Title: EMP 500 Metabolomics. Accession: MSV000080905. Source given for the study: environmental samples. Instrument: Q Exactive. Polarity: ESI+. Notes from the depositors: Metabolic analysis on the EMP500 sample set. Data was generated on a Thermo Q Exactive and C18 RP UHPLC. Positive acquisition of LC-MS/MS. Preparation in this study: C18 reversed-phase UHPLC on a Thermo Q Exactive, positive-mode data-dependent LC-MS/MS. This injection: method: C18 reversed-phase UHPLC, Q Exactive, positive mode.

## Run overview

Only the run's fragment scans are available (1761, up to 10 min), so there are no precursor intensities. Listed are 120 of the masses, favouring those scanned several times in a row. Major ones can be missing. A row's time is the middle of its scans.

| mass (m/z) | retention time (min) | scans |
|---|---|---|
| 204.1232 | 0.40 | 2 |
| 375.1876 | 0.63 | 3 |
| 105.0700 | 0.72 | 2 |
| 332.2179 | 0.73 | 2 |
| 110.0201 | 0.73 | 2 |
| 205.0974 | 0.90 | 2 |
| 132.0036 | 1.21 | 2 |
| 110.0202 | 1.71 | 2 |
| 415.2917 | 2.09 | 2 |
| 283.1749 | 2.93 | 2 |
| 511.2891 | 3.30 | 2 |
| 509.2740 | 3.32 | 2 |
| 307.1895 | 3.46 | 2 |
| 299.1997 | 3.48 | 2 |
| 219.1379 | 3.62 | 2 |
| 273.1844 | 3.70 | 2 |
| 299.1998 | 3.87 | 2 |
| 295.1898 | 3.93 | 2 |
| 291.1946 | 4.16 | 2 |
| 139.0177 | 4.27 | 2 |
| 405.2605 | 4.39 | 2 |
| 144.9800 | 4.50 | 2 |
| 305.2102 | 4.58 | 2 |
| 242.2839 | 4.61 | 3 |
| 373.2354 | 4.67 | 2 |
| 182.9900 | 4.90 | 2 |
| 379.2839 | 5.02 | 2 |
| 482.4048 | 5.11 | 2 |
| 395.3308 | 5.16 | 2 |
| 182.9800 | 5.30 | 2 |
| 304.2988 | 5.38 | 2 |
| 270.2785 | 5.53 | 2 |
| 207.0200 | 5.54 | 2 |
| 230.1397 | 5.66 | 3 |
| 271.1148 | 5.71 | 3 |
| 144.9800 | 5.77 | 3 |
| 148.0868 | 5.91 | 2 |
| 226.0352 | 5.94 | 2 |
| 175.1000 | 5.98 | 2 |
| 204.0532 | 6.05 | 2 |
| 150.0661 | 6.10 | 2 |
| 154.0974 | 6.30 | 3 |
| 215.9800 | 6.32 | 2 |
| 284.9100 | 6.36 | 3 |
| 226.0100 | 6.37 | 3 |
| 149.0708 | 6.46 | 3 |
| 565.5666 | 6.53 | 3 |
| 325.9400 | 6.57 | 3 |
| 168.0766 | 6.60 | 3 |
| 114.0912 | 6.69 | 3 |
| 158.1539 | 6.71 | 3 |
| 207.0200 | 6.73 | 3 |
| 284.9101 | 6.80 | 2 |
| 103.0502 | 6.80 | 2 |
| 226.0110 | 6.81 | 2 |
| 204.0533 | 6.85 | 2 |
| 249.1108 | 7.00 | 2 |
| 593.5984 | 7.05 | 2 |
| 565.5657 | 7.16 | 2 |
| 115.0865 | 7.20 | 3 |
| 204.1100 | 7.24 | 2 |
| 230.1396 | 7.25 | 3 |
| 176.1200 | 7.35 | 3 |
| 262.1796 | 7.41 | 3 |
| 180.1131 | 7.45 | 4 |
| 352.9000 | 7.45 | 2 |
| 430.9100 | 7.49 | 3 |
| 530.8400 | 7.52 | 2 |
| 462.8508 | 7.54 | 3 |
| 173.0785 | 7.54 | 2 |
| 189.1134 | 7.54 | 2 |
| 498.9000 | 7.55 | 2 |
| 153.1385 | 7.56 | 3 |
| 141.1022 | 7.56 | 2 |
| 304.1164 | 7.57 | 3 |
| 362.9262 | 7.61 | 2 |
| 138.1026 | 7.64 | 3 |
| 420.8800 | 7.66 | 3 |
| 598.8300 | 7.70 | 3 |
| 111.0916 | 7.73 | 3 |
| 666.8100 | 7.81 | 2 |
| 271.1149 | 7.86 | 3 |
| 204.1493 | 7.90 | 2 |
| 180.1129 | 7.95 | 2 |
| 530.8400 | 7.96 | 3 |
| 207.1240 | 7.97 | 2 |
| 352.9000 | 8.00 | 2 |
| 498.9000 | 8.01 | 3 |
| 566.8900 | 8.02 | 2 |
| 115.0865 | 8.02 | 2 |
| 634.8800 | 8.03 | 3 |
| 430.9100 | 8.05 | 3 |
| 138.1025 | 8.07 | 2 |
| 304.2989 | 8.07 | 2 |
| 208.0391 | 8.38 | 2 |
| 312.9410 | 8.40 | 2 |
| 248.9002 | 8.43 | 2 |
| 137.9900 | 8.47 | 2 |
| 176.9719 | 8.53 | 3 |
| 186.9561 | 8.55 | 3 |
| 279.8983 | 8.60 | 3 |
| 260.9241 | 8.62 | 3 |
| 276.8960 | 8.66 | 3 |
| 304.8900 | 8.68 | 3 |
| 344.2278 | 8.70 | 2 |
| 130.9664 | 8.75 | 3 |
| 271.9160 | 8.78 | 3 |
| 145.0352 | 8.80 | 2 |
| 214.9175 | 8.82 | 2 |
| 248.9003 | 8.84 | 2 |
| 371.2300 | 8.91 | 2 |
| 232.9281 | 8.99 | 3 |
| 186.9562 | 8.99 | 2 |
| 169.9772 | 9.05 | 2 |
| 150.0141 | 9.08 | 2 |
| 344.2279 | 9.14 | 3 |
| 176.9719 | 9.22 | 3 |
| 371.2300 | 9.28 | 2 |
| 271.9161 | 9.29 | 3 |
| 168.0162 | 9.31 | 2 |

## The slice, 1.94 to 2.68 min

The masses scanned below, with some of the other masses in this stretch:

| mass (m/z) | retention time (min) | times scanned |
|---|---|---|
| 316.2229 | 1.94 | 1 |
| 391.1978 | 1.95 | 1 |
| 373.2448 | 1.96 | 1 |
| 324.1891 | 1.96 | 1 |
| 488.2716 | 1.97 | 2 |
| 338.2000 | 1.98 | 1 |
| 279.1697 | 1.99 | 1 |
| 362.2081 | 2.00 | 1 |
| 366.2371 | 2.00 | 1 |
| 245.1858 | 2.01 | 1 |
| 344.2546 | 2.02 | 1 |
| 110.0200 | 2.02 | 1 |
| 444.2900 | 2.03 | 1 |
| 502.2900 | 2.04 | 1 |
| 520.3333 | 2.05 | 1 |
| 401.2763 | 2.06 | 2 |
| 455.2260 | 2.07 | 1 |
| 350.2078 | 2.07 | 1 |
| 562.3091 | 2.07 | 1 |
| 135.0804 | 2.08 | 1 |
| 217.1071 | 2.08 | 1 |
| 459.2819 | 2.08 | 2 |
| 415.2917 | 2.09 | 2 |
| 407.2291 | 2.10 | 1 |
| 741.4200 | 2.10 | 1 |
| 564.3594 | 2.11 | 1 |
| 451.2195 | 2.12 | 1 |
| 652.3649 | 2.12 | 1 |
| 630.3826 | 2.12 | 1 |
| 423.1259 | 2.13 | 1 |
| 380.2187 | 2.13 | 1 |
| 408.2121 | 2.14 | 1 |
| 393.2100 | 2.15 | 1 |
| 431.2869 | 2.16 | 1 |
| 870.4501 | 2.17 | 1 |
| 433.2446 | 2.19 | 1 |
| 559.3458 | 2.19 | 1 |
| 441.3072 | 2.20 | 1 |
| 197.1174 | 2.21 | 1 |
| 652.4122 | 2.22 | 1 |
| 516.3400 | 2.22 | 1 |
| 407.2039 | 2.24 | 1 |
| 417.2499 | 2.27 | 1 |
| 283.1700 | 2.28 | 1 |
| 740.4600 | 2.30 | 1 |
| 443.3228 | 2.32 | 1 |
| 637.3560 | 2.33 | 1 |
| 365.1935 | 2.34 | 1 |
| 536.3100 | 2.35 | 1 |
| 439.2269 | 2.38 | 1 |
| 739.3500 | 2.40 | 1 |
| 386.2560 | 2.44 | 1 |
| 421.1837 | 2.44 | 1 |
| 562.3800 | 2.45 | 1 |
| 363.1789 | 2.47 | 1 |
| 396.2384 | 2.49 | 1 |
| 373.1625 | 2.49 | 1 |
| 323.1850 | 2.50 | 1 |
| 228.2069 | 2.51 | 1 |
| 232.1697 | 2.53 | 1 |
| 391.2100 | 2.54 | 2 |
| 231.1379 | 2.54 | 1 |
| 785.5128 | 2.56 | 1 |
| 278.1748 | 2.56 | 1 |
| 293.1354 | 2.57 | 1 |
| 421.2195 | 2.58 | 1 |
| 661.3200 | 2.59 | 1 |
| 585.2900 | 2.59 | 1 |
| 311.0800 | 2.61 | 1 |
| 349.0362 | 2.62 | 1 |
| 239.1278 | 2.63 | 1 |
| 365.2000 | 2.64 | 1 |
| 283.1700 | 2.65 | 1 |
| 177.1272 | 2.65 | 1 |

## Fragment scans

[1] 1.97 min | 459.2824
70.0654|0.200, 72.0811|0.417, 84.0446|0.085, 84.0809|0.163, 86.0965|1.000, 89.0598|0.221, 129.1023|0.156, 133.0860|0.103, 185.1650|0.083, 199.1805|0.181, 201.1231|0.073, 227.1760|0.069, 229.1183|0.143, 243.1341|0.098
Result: Composition C21H39N4O7+; not identified further. Likely class: Polypeptides.
Peak formulas, by exact mass:
243.1341 = C11H19N2O4+
229.1183 = C10H17N2O4+
227.1760 = C12H23N2O2+
201.1231 = C9H17N2O3+
199.1805 = C11H23N2O+
185.1650 = C10H21N2O+
133.0860 = C6H13O3+
129.1023 = C6H13N2O+
89.0598 = C4H9O2+
86.0965 = C5H12N+
84.0809 = C5H10N+
84.0446 = C4H6NO+
72.0811 = C4H10N+
70.0654 = C4H8N+

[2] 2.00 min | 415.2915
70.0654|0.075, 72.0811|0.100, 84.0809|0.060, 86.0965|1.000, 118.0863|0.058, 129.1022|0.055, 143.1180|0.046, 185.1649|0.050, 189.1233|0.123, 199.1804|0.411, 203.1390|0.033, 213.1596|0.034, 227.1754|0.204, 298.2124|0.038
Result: C20H39N4O5+; most likely C20H38N4O5 as [M+H]+. No structure assigned.
Peak formulas, by exact mass:
227.1754 = C12H23N2O2+
199.1804 = C11H23N2O+
189.1233 = C8H17N2O3+
185.1649 = C10H21N2O+
143.1180 = C7H15N2O+
129.1022 = C6H13N2O+
118.0863 = C5H12NO2+
86.0965 = C5H12N+
84.0809 = C5H10N+
72.0811 = C4H10N+
70.0654 = C4H8N+

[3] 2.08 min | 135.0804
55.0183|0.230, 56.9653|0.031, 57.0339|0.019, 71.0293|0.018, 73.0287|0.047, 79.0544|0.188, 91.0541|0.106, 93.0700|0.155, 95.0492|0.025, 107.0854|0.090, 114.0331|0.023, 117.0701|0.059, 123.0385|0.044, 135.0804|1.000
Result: Composition C9H11O+; not identified further.
Peak formulas, by exact mass:
135.0804 = C9H11O+ precursor
117.0701 = C9H9+ loss of H2O
107.0854 = C8H11+ loss of CO
95.0492 = C6H7O+ loss of C3H4
93.0700 = C7H9+ loss of C2H2O
91.0541 = C7H7+ loss of C2H4O
79.0544 = C6H7+ loss of C3H4O
57.0339 = C3H5O+ loss of C6H6
55.0183 = C3H3O+ loss of C6H8

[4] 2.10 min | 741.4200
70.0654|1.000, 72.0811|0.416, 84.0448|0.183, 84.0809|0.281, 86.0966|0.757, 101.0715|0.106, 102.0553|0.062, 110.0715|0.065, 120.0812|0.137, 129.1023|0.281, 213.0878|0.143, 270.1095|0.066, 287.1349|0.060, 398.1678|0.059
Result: Fragments with one fitting formula: 120.0812 C8H10N+, 102.0553 C4H8NO2+, 101.0715 C4H9N2O+, 86.0966 C5H12N+, 84.0809 C5H10N+, 84.0448 C4H6NO+, 72.0811 C4H10N+, 70.0654 C4H8N+.

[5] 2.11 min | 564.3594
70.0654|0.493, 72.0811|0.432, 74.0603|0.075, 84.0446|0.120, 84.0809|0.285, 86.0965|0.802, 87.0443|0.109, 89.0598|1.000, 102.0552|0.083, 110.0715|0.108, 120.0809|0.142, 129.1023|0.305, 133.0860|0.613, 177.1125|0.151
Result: Composition C24H54NO13+; not identified further. Likely class: Organooxygen compounds.
Peak formulas, by exact mass:
177.1125 = C8H17O4+
133.0860 = C6H13O3+
89.0598 = C4H9O2+
87.0443 = C4H7O2+

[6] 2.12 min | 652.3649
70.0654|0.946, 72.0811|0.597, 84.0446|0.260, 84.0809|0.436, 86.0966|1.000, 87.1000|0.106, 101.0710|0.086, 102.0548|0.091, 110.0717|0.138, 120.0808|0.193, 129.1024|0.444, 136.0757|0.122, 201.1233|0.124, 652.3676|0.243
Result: Fragments with one fitting formula: 120.0808 C8H10N+, 102.0548 C4H8NO2+, 101.0710 C4H9N2O+, 86.0966 C5H12N+, 84.0809 C5H10N+, 84.0446 C4H6NO+, 72.0811 C4H10N+, 70.0654 C4H8N+.

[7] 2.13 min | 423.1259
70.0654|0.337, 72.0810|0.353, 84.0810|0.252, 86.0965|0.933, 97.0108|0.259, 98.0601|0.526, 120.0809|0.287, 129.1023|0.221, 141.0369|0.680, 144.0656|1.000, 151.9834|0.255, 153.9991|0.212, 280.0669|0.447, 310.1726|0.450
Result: Fragments with one fitting formula: 144.0656 C6H10NO3+, 120.0809 C8H10N+, 86.0965 C5H12N+, 84.0810 C5H10N+, 72.0810 C4H10N+, 70.0654 C4H8N+.

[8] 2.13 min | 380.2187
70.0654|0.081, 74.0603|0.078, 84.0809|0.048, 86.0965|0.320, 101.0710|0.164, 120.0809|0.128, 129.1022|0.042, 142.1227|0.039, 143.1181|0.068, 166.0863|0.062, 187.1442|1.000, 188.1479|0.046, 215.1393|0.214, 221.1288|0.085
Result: C19H30N3O5+; most likely C19H29N3O5 as [M+H]+. No structure assigned. Likely class: Polypeptides.
Peak formulas, by exact mass:
221.1288 = C12H17N2O2+
215.1393 = C10H19N2O3+
187.1442 = C9H19N2O2+
166.0863 = C9H12NO2+
143.1181 = C7H15N2O+
129.1022 = C6H13N2O+
120.0809 = C8H10N+
101.0710 = C4H9N2O+
86.0965 = C5H12N+
84.0809 = C5H10N+
74.0603 = C3H8NO+
70.0654 = C4H8N+
Chance of each structure for C19H29N3O5 [M+H]+:
Thr-Ile-Phe, CCC(C)C(NC(=O)C(N)C(C)O)C(=O)NC(Cc1ccccc1)C(=O)O, p=0.44
Thr-Leu-Phe, CC(C)CC(NC(=O)C(N)C(C)O)C(=O)NC(Cc1ccccc1)C(=O)O, p=0.07
none of these, p=0.49

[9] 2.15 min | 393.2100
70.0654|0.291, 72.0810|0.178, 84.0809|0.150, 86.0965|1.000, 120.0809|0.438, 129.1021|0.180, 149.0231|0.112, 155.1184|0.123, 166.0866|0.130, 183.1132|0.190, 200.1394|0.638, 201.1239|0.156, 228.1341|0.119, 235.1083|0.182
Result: C19H29N4O5+; most likely C19H28N4O5 as [M+H]+. No structure assigned. Likely class: Polypeptides.
Peak formulas, by exact mass:
235.1083 = C12H15N2O3+
228.1341 = C10H18N3O3+
201.1239 = C9H17N2O3+
200.1394 = C9H18N3O2+
183.1132 = C9H15N2O2+
166.0866 = C9H12NO2+
155.1184 = C8H15N2O+
149.0231 = C8H5O3+
129.1021 = C6H13N2O+
120.0809 = C8H10N+
86.0965 = C5H12N+
84.0809 = C5H10N+
72.0810 = C4H10N+
70.0654 = C4H8N+

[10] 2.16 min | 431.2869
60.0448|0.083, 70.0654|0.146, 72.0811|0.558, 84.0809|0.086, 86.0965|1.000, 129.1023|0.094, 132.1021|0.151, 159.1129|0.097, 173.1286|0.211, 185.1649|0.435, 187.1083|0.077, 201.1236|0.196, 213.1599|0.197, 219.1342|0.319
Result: C20H39N4O6+; most likely C20H38N4O6 as [M+H]+. No structure assigned. Likely class: Polypeptides.
Peak formulas, by exact mass:
219.1342 = C9H19N2O4+
213.1599 = C11H21N2O2+
201.1236 = C9H17N2O3+
187.1083 = C8H15N2O3+
185.1649 = C10H21N2O+
173.1286 = C8H17N2O2+
159.1129 = C7H15N2O2+
132.1021 = C6H14NO2+
129.1023 = C6H13N2O+
86.0965 = C5H12N+
84.0809 = C5H10N+
72.0811 = C4H10N+
70.0654 = C4H8N+
60.0448 = C2H6NO+

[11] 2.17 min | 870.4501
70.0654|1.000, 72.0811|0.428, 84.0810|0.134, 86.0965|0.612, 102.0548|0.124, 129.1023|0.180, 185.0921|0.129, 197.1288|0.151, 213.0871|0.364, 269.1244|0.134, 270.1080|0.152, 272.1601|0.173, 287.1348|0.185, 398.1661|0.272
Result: C38H64N9O14+; most likely C38H63N9O14 as [M+H]+. No structure assigned. This scan alone may not settle the call.
Peak formulas, by exact mass:
197.1288 = C10H17N2O2+
185.0921 = C8H13N2O3+
129.1023 = C6H13N2O+
102.0548 = C4H8NO2+
86.0965 = C5H12N+
84.0810 = C5H10N+
72.0811 = C4H10N+
70.0654 = C4H8N+

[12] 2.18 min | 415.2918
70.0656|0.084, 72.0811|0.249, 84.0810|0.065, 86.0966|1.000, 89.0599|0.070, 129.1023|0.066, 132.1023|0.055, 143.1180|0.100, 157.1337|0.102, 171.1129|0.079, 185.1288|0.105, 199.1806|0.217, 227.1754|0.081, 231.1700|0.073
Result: C20H39N4O5+; most likely C20H38N4O5 as [M+H]+. No structure assigned. Likely class: Polypeptides.
Peak formulas, by exact mass:
231.1700 = C11H23N2O3+
227.1754 = C12H23N2O2+
199.1806 = C11H23N2O+
185.1288 = C9H17N2O2+
171.1129 = C8H15N2O2+
157.1337 = C8H17N2O+
143.1180 = C7H15N2O+
132.1023 = C6H14NO2+
129.1023 = C6H13N2O+
86.0966 = C5H12N+
84.0810 = C5H10N+
72.0811 = C4H10N+
70.0656 = C4H8N+
Chance of each structure for C20H38N4O5 [M+H]+:
CCC(C)C(NC(=O)C(NC(=O)C(NC(=O)C(C)N)C(C)CC)C(C)C)C(=O)O (in silico), p=0.07
CCC(C)C(NC(=O)C(C)N)C(=O)NC(C(=O)NC(CC(C)C)C(=O)O)C(C)C (in silico), p=0.03
none of these, p=0.90

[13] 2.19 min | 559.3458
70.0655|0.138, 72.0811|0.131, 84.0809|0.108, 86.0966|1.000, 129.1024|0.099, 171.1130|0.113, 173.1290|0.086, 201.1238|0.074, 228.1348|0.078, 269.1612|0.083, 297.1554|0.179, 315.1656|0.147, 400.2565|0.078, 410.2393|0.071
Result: C25H47N6O8+; most likely C25H46N6O8 as [M+H]+. No structure assigned.
Peak formulas, by exact mass:
410.2393 = C19H32N5O5+
400.2565 = C18H34N5O5+
315.1656 = C13H23N4O5+
228.1348 = C10H18N3O3+
201.1238 = C9H17N2O3+
173.1290 = C8H17N2O2+
171.1130 = C8H15N2O2+
129.1024 = C6H13N2O+
86.0966 = C5H12N+
84.0809 = C5H10N+
72.0811 = C4H10N+
70.0655 = C4H8N+

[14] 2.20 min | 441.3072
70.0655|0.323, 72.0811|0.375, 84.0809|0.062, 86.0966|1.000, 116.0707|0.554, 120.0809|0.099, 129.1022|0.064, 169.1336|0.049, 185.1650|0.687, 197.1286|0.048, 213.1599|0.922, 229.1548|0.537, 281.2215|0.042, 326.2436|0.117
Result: C22H41N4O5+; most likely C22H40N4O5 as [M+H]+. No structure assigned.
Peak formulas, by exact mass:
326.2436 = C17H32N3O3+
281.2215 = C16H29N2O2+
229.1548 = C11H21N2O3+
213.1599 = C11H21N2O2+
197.1286 = C10H17N2O2+
185.1650 = C10H21N2O+
169.1336 = C9H17N2O+
129.1022 = C6H13N2O+
120.0809 = C8H10N+
116.0707 = C5H10NO2+
86.0966 = C5H12N+
84.0809 = C5H10N+
72.0811 = C4H10N+
70.0655 = C4H8N+

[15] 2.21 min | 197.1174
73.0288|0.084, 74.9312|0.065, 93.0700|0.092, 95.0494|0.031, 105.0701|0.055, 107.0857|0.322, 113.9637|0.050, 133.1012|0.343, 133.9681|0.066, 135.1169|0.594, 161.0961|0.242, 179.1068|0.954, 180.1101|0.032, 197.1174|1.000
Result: [M+H]+, C11H16O3, C12=CC(=O)OC1(C)CC(O)CC2(C)C, Loliolide [level 2] Stereochemistry is not determined. Compound class: Organoheterocyclic compounds / Benzofurans.
Peak formulas, by exact mass:
197.1174 = C11H17O3+ precursor
179.1068 = C11H15O2+ loss of H2O
161.0961 = C11H13O+ loss of 2 H2O
135.1169 = C10H15+ loss of CH2O3
133.1012 = C10H13+ loss of CH2O2 + H2O
107.0857 = C8H11+ loss of C3H6O3
105.0701 = C8H9+ loss of C3H8O3
95.0494 = C6H7O+
93.0700 = C7H9+

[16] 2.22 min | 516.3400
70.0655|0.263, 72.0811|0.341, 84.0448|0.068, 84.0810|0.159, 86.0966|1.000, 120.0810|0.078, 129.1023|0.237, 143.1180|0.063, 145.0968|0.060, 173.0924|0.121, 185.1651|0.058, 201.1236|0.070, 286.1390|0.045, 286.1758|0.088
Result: C24H46N5O7+; most likely C24H45N5O7 as [M+H]+. No structure assigned. Likely class: Carboxylic acids and derivatives.
Peak formulas, by exact mass:
286.1758 = C13H24N3O4+
286.1390 = C12H20N3O5+
201.1236 = C9H17N2O3+
185.1651 = C10H21N2O+
173.0924 = C7H13N2O3+
145.0968 = C6H13N2O2+
143.1180 = C7H15N2O+
129.1023 = C6H13N2O+
120.0810 = C8H10N+
86.0966 = C5H12N+
84.0810 = C5H10N+
84.0448 = C4H6NO+
72.0811 = C4H10N+
70.0655 = C4H8N+

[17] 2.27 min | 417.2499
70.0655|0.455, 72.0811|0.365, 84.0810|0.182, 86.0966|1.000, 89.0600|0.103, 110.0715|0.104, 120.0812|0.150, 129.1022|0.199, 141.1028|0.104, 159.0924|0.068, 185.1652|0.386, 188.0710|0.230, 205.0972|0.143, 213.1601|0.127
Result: Tentatively CCC(C)C(N)C(=O)NC(C(=O)NC(Cc1c[nH]c2ccccc12)C(=O)O)C(C)C or a related isomer (C22H32N4O4, [M+H]+). Likely class: Polypeptides.
Peak formulas, by exact mass:
213.1601 = C11H21N2O2+
205.0972 = C11H13N2O2+
188.0710 = C11H10NO2+
185.1652 = C10H21N2O+
159.0924 = C10H11N2+
141.1028 = C7H13N2O+
129.1022 = C6H13N2O+
120.0812 = C8H10N+
110.0715 = C5H8N3+
86.0966 = C5H12N+
84.0810 = C5H10N+
72.0811 = C4H10N+
70.0655 = C4H8N+
Chance of each structure for C22H32N4O4 [M+H]+:
CCC(C)C(N)C(=O)NC(C(=O)NC(Cc1c[nH]c2ccccc12)C(=O)O)C(C)C, p=0.15
CCC(C)C(NC(=O)C(N)C(C)C)C(=O)NC(Cc1c[nH]c2ccccc12)C(=O)O, p=0.08
CC(C)CC(N)C(=O)NC(C(=O)NC(Cc1c[nH]c2ccccc12)C(=O)O)C(C)C, p=0.08
none of these, p=0.69

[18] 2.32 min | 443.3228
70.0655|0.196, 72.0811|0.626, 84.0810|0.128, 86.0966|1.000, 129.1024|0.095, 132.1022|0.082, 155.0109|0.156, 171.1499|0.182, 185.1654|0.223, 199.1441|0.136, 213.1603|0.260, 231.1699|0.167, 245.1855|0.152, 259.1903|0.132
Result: C22H43N4O5+; most likely C22H42N4O5 as [M+H]+. No structure assigned. Likely class: Polypeptides.
Peak formulas, by exact mass:
259.1903 = C14H27O4+
245.1855 = C12H25N2O3+
231.1699 = C11H23N2O3+
213.1603 = C11H21N2O2+
199.1441 = C10H19N2O2+
185.1654 = C10H21N2O+
171.1499 = C9H19N2O+
132.1022 = C6H14NO2+
129.1024 = C6H13N2O+
86.0966 = C5H12N+
84.0810 = C5H10N+
72.0811 = C4H10N+
70.0655 = C4H8N+

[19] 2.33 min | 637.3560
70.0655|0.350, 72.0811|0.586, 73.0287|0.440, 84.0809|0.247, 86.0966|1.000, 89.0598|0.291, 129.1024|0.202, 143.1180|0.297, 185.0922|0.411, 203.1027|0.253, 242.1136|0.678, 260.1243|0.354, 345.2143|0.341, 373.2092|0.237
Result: Fragments with one fitting formula: 89.0598 C4H9O2+, 86.0966 C5H12N+, 84.0809 C5H10N+, 73.0287 C3H5O2+, 72.0811 C4H10N+, 70.0655 C4H8N+.

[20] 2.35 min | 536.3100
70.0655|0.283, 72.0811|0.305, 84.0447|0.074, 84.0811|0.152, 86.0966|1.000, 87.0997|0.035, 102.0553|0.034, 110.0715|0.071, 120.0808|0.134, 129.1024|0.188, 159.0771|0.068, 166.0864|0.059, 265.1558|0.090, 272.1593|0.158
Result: Composition C26H42N5O7+; not identified further.
Peak formulas, by exact mass:
272.1593 = C12H22N3O4+
265.1558 = C14H21N2O3+
166.0864 = C9H12NO2+
159.0771 = C6H11N2O3+
129.1024 = C6H13N2O+
120.0808 = C8H10N+
110.0715 = C5H8N3+
86.0966 = C5H12N+
84.0811 = C5H10N+
84.0447 = C4H6NO+
72.0811 = C4H10N+
70.0655 = C4H8N+

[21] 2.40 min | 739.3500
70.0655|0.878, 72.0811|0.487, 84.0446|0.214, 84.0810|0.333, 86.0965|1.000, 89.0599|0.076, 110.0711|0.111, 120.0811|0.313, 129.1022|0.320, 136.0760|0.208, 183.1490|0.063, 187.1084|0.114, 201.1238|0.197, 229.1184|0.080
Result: Fragments with one fitting formula: 120.0811 C8H10N+, 89.0599 C4H9O2+, 86.0965 C5H12N+, 84.0810 C5H10N+, 84.0446 C4H6NO+, 72.0811 C4H10N+, 70.0655 C4H8N+.

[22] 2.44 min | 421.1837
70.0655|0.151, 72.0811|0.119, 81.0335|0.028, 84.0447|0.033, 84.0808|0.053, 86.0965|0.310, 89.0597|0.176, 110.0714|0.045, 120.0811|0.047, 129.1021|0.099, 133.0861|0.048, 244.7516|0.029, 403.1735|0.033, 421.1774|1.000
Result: Losses from the precursor: H2O to 403.1735. Fragments with one fitting formula: 120.0811 C8H10N+, 89.0597 C4H9O2+, 86.0965 C5H12N+, 84.0808 C5H10N+, 84.0447 C4H6NO+, 72.0811 C4H10N+, 70.0655 C4H8N+. Ranked ion formulas (unconfirmed): C17H29N2O10+ 0.17.

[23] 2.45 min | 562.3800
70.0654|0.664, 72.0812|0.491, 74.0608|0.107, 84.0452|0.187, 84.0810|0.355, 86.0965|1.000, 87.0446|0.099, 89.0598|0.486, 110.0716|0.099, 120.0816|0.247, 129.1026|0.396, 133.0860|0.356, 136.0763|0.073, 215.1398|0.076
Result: Composition C25H56NO12+; not identified further. Likely class: Organooxygen compounds. This scan alone may not settle the call.
Peak formulas, by exact mass:
133.0860 = C6H13O3+
89.0598 = C4H9O2+
87.0446 = C4H7O2+

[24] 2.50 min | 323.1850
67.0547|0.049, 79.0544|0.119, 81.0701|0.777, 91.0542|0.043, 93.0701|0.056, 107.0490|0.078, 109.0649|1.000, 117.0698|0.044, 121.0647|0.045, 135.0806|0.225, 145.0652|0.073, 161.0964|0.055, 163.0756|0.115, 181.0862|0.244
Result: C18H27O5+; most likely C18H26O5 as [M+H]+. No structure assigned.
Peak formulas, by exact mass:
181.0862 = C10H13O3+
163.0756 = C10H11O2+
161.0964 = C11H13O+
145.0652 = C10H9O+
135.0806 = C9H11O+
121.0647 = C8H9O+
117.0698 = C9H9+
109.0649 = C7H9O+
107.0490 = C7H7O+
93.0701 = C7H9+
91.0542 = C7H7+
81.0701 = C6H9+
79.0544 = C6H7+
67.0547 = C5H7+

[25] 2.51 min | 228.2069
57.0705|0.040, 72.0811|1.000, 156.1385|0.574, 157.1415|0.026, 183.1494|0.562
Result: Composition C12H26N3O+; not identified further.
Peak formulas, by exact mass:
183.1494 = C10H19N2O+ loss of C2H7N
156.1385 = C9H18NO+ loss of C3H8N2
72.0811 = C4H10N+
57.0705 = C4H9+

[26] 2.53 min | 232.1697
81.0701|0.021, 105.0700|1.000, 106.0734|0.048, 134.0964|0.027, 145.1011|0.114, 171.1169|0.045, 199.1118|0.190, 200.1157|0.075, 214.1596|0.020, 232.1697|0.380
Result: Composition C15H22NO+; not identified further.
Peak formulas, by exact mass:
232.1697 = C15H22NO+ precursor
171.1169 = C13H15+ loss of C2H7NO
145.1011 = C11H13+ loss of C4H9NO
105.0700 = C8H9+

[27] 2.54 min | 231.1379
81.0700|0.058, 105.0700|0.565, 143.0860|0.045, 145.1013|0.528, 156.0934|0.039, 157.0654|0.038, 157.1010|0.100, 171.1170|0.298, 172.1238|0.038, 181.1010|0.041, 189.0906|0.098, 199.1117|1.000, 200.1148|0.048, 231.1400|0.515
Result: Composition C15H19O2+; not identified further.
Peak formulas, by exact mass:
231.1400 = C15H19O2+ precursor
199.1117 = C14H15O+ loss of CH4O
189.0906 = C12H13O2+ loss of C3H6
181.1010 = C14H13+
171.1170 = C13H15+ loss of C2H4O2
157.1010 = C12H13+ loss of C3H6O2
145.1013 = C11H13+ loss of C4H6O2
143.0860 = C11H11+ loss of C4H8O2
105.0700 = C8H9+
81.0700 = C6H9+

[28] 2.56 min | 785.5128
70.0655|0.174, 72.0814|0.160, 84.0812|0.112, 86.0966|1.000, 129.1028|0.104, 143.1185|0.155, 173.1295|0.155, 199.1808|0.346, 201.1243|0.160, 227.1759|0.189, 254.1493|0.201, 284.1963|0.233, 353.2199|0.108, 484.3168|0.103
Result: Tentatively CCC(C)C(N)C(=O)NC(CC(C)C)C(=O)NCC(=O)NC(CO)C(=O)NC(C(=O)NC(C(=O)NC(CC(C)C)C(=O)NCC(=O)O)C(C)CC)C(C)CC or a related isomer (C37H68N8O10, [M+H]+).
Peak formulas, by exact mass:
484.3168 = C23H42N5O6+
284.1963 = C14H26N3O3+
254.1493 = C12H20N3O3+
227.1759 = C12H23N2O2+
201.1243 = C9H17N2O3+
199.1808 = C11H23N2O+
173.1295 = C8H17N2O2+
143.1185 = C7H15N2O+
129.1028 = C6H13N2O+
86.0966 = C5H12N+
84.0812 = C5H10N+
72.0814 = C4H10N+
70.0655 = C4H8N+

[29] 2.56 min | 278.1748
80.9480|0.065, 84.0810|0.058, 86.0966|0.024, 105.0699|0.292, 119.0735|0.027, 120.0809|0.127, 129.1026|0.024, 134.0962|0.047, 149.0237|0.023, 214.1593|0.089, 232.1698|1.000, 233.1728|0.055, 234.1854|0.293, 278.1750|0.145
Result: C16H24NO3+; most likely C16H23NO3 as [M+H]+. No structure assigned. Likely class: Carboxylic acids and derivatives.
Peak formulas, by exact mass:
278.1750 = C16H24NO3+ precursor
234.1854 = C15H24NO+ loss of CO2
232.1698 = C15H22NO+ loss of CH2O2
214.1593 = C15H20N+ loss of CH2O2 + H2O
134.0962 = C9H12N+
120.0809 = C8H10N+
105.0699 = C8H9+
84.0810 = C5H10N+
Chance of each structure for C16H23NO3 [M+H]+:
CCCCCC(=O)CNC(Cc1ccccc1)C(=O)O (in silico), p=0.18
none of these, p=0.82

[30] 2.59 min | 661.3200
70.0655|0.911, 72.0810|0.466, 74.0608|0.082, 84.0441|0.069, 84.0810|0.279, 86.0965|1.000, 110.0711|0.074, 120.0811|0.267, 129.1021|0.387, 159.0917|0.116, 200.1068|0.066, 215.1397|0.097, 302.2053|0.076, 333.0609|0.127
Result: Ion formula probably C34H46N4NaO8+. Another ion of the same compound would help confirm this.
Peak formulas, by exact mass:
302.2053 = C12H29N3NaO4+
200.1068 = C13H14NO+
159.0917 = C10H11N2+
129.1021 = C6H13N2O+
120.0811 = C8H10N+
110.0711 = C5H8N3+
86.0965 = C5H12N+
84.0810 = C5H10N+
84.0441 = C4H6NO+
74.0608 = C3H8NO+
72.0810 = C4H10N+
70.0655 = C4H8N+

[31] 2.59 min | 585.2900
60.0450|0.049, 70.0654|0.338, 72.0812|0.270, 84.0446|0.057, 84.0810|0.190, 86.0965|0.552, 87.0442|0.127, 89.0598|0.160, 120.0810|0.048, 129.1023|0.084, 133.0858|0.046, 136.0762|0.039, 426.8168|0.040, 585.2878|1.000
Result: Fragments with one fitting formula: 120.0810 C8H10N+, 89.0598 C4H9O2+, 87.0442 C4H7O2+, 86.0965 C5H12N+, 84.0810 C5H10N+, 84.0446 C4H6NO+, 72.0812 C4H10N+, 70.0654 C4H8N+, 60.0450 C2H6NO+.

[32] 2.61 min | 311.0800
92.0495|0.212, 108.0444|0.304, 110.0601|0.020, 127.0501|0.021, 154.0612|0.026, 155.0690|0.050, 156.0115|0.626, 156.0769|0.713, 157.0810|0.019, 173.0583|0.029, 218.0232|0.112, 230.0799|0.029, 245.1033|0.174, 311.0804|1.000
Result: Level 2: Sulfadimethoxine | C12H14N4O4S | [M+H]+ | COc1cc(NS(=O)(=O)c2ccc(N)cc2)nc(OC)n1 Alternative with the same formula: Sulfadoxine (COc1ncnc(NS(=O)(=O)c2ccc(N)cc2)c1OC). Belongs to Benzene and substituted derivatives.
Peak formulas, by exact mass:
311.0804 = C12H15N4O4S+ precursor
245.1033 = C12H13N4O2+ loss of H2O2S
218.0232 = C6H8N3O4S+ loss of C6H7N
156.0769 = C6H10N3O2+
156.0115 = C6H6NO2S+
154.0612 = C6H8N3O2+
127.0501 = C5H7N2O2+
110.0601 = C6H8NO+
108.0444 = C6H6NO+
92.0495 = C6H6N+

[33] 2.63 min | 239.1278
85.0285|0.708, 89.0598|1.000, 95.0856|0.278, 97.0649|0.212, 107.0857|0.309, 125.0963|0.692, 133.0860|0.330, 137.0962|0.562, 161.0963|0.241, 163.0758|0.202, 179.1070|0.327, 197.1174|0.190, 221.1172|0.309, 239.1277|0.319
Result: C13H19O4+; most likely C13H18O4 as [M+H]+. No structure assigned.
Peak formulas, by exact mass:
239.1277 = C13H19O4+ precursor
221.1172 = C13H17O3+ loss of H2O
197.1174 = C11H17O3+ loss of C2H2O
179.1070 = C11H15O2+ loss of C2H4O2
163.0758 = C10H11O2+ loss of C3H8O2
161.0963 = C11H13O+ loss of C2H6O3
137.0962 = C9H13O+
133.0860 = C6H13O3+
125.0963 = C8H13O+
107.0857 = C8H11+
97.0649 = C6H9O+
95.0856 = C7H11+
89.0598 = C4H9O2+
85.0285 = C4H5O2+

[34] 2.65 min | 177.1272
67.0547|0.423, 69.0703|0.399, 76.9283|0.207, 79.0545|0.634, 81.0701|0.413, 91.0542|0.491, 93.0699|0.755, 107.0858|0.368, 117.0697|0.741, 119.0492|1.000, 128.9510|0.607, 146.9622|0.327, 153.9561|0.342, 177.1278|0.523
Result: Composition C12H17O+; not identified further.
Peak formulas, by exact mass:
177.1278 = C12H17O+ precursor
119.0492 = C8H7O+ loss of C4H10
117.0697 = C9H9+ loss of C3H8O
107.0858 = C8H11+ loss of C4H6O
93.0699 = C7H9+ loss of C5H8O
91.0542 = C7H7+ loss of C5H10O
81.0701 = C6H9+ loss of C6H8O
79.0545 = C6H7+ loss of C6H10O
69.0703 = C5H9+
67.0547 = C5H7+
Chance of each structure:
2-prop-2-enyl-3a,4,5,6,7,7a-hexahydroinden-1-one, C=CCC1=CC2CCCCC2C1=O as [M+H]+, p=0.05
Sedanolide, CCCCC1OC(=O)C2=CCCCC21 as [M+H-H2O]+, p=0.03
CC12CCCC1C(=O)C1=CCCC12 as [M+H]+, p=0.03
none of these, p=0.89

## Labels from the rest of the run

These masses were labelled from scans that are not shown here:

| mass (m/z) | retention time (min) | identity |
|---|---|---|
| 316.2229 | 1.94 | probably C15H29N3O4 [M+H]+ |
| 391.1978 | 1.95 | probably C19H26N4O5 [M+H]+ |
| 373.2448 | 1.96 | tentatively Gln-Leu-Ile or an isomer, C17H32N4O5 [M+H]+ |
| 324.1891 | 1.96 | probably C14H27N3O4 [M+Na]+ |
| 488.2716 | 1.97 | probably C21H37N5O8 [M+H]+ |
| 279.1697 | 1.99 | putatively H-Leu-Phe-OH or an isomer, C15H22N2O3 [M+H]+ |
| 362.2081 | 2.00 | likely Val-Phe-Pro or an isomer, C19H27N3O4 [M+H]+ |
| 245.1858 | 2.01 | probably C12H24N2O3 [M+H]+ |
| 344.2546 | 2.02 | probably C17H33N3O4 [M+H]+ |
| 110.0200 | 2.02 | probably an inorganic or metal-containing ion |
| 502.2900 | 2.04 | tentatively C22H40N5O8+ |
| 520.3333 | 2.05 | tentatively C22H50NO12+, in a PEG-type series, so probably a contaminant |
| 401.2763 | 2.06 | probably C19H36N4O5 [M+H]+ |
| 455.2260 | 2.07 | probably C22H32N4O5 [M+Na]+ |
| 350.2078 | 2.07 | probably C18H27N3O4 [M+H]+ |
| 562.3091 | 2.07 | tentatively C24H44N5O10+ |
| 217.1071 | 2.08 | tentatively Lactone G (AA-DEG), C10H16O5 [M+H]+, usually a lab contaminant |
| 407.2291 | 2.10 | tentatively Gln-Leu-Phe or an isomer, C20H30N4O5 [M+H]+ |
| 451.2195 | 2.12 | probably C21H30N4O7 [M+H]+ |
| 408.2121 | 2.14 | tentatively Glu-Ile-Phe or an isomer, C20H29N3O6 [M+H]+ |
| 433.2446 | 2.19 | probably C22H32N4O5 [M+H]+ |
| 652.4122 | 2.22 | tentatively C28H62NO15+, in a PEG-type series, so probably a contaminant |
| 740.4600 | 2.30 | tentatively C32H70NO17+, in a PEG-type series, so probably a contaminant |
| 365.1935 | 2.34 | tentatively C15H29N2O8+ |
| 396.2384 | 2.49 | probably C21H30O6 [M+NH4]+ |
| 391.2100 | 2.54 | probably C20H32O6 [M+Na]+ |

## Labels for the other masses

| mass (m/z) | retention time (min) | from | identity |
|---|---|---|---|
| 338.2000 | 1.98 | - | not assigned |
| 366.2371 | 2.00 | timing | probably [M+Na]+ of the molecule that gives 344.2546 (C17H33N3O4) |
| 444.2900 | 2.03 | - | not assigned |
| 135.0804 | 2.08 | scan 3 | C9H11O+ |
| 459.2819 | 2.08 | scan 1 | C21H39N4O7+ |
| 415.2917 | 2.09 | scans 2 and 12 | probably C20H38N4O5 [M+H]+ |
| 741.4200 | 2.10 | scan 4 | not assigned |
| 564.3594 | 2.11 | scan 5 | C24H54NO13+, in a PEG-type series, so probably a contaminant |
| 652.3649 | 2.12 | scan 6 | not assigned |
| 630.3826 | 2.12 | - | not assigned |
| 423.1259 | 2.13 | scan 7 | not assigned |
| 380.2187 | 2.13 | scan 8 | probably C19H29N3O5 [M+H]+ |
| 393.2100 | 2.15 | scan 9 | probably C19H28N4O5 [M+H]+ |
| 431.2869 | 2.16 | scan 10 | probably C20H38N4O6 [M+H]+ |
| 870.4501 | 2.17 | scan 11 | probably C38H63N9O14 [M+H]+ |
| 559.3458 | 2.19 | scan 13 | probably C25H46N6O8 [M+H]+ |
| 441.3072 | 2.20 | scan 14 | probably C22H40N4O5 [M+H]+ |
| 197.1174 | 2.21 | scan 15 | putatively Loliolide, C11H16O3 [M+H]+ |
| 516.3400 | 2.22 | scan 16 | probably C24H45N5O7 [M+H]+ |
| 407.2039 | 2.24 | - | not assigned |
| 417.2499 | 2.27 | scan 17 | tentatively CCC(C)C(N)C(=O)NC(C(=O)NC(Cc1c[nH]c2ccccc12)C(=O)O)C(C)C or an isomer, C22H32N4O4 [M+H]+ |
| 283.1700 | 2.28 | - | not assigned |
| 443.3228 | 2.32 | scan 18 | probably C22H42N4O5 [M+H]+ |
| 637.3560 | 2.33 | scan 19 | not assigned |
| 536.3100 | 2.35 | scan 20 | C26H42N5O7+ |
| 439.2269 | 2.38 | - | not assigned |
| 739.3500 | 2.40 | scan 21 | not assigned |
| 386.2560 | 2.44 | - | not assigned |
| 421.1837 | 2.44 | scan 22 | not assigned |
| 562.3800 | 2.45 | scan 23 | probably C25H56NO12+ |
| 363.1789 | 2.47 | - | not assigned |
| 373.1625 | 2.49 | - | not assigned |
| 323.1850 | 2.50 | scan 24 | probably C18H26O5 [M+H]+ |
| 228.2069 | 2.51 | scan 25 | C12H26N3O+ |
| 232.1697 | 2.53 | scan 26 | C15H22NO+ |
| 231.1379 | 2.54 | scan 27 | C15H19O2+ |
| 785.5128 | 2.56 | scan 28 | tentatively CCC(C)C(N)C(=O)NC(CC(C)C)C(=O)NCC(=O)NC(CO)C(=O)NC(C(=O)NC(C(=O)NC(CC(C)C)C(=O)NCC(=O)O)C(C)CC)C(C)CC or an isomer, C37H68N8O10 [M+H]+ |
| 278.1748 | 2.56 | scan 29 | probably C16H23NO3 [M+H]+ |
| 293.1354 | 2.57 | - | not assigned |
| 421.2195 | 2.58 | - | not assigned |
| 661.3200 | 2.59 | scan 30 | tentatively C34H46N4NaO8+ |
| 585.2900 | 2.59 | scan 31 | not assigned |
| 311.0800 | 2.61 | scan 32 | putatively Sulfadimethoxine or an isomer, C12H14N4O4S [M+H]+, often an added standard |
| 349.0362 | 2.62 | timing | probably [M+K]+ of the molecule that gives 311.0800 (putatively Sulfadimethoxine or an isomer), often an added standard |
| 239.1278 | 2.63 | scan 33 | probably C13H18O4 [M+H]+ |
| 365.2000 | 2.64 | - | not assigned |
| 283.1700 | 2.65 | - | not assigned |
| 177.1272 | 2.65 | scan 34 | C12H17O+ |

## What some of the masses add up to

- At 2.02 min, 2 masses probably come from one molecule, C17H33N3O4: 344.2546 [M+H]+ and 366.2371 [M+Na]+.
- At 2.61 min, 2 masses probably come from one molecule, putatively Sulfadimethoxine or an isomer (C12H14N4O4S), often an added standard: 311.0800 [M+H]+ and 349.0362 [M+K]+.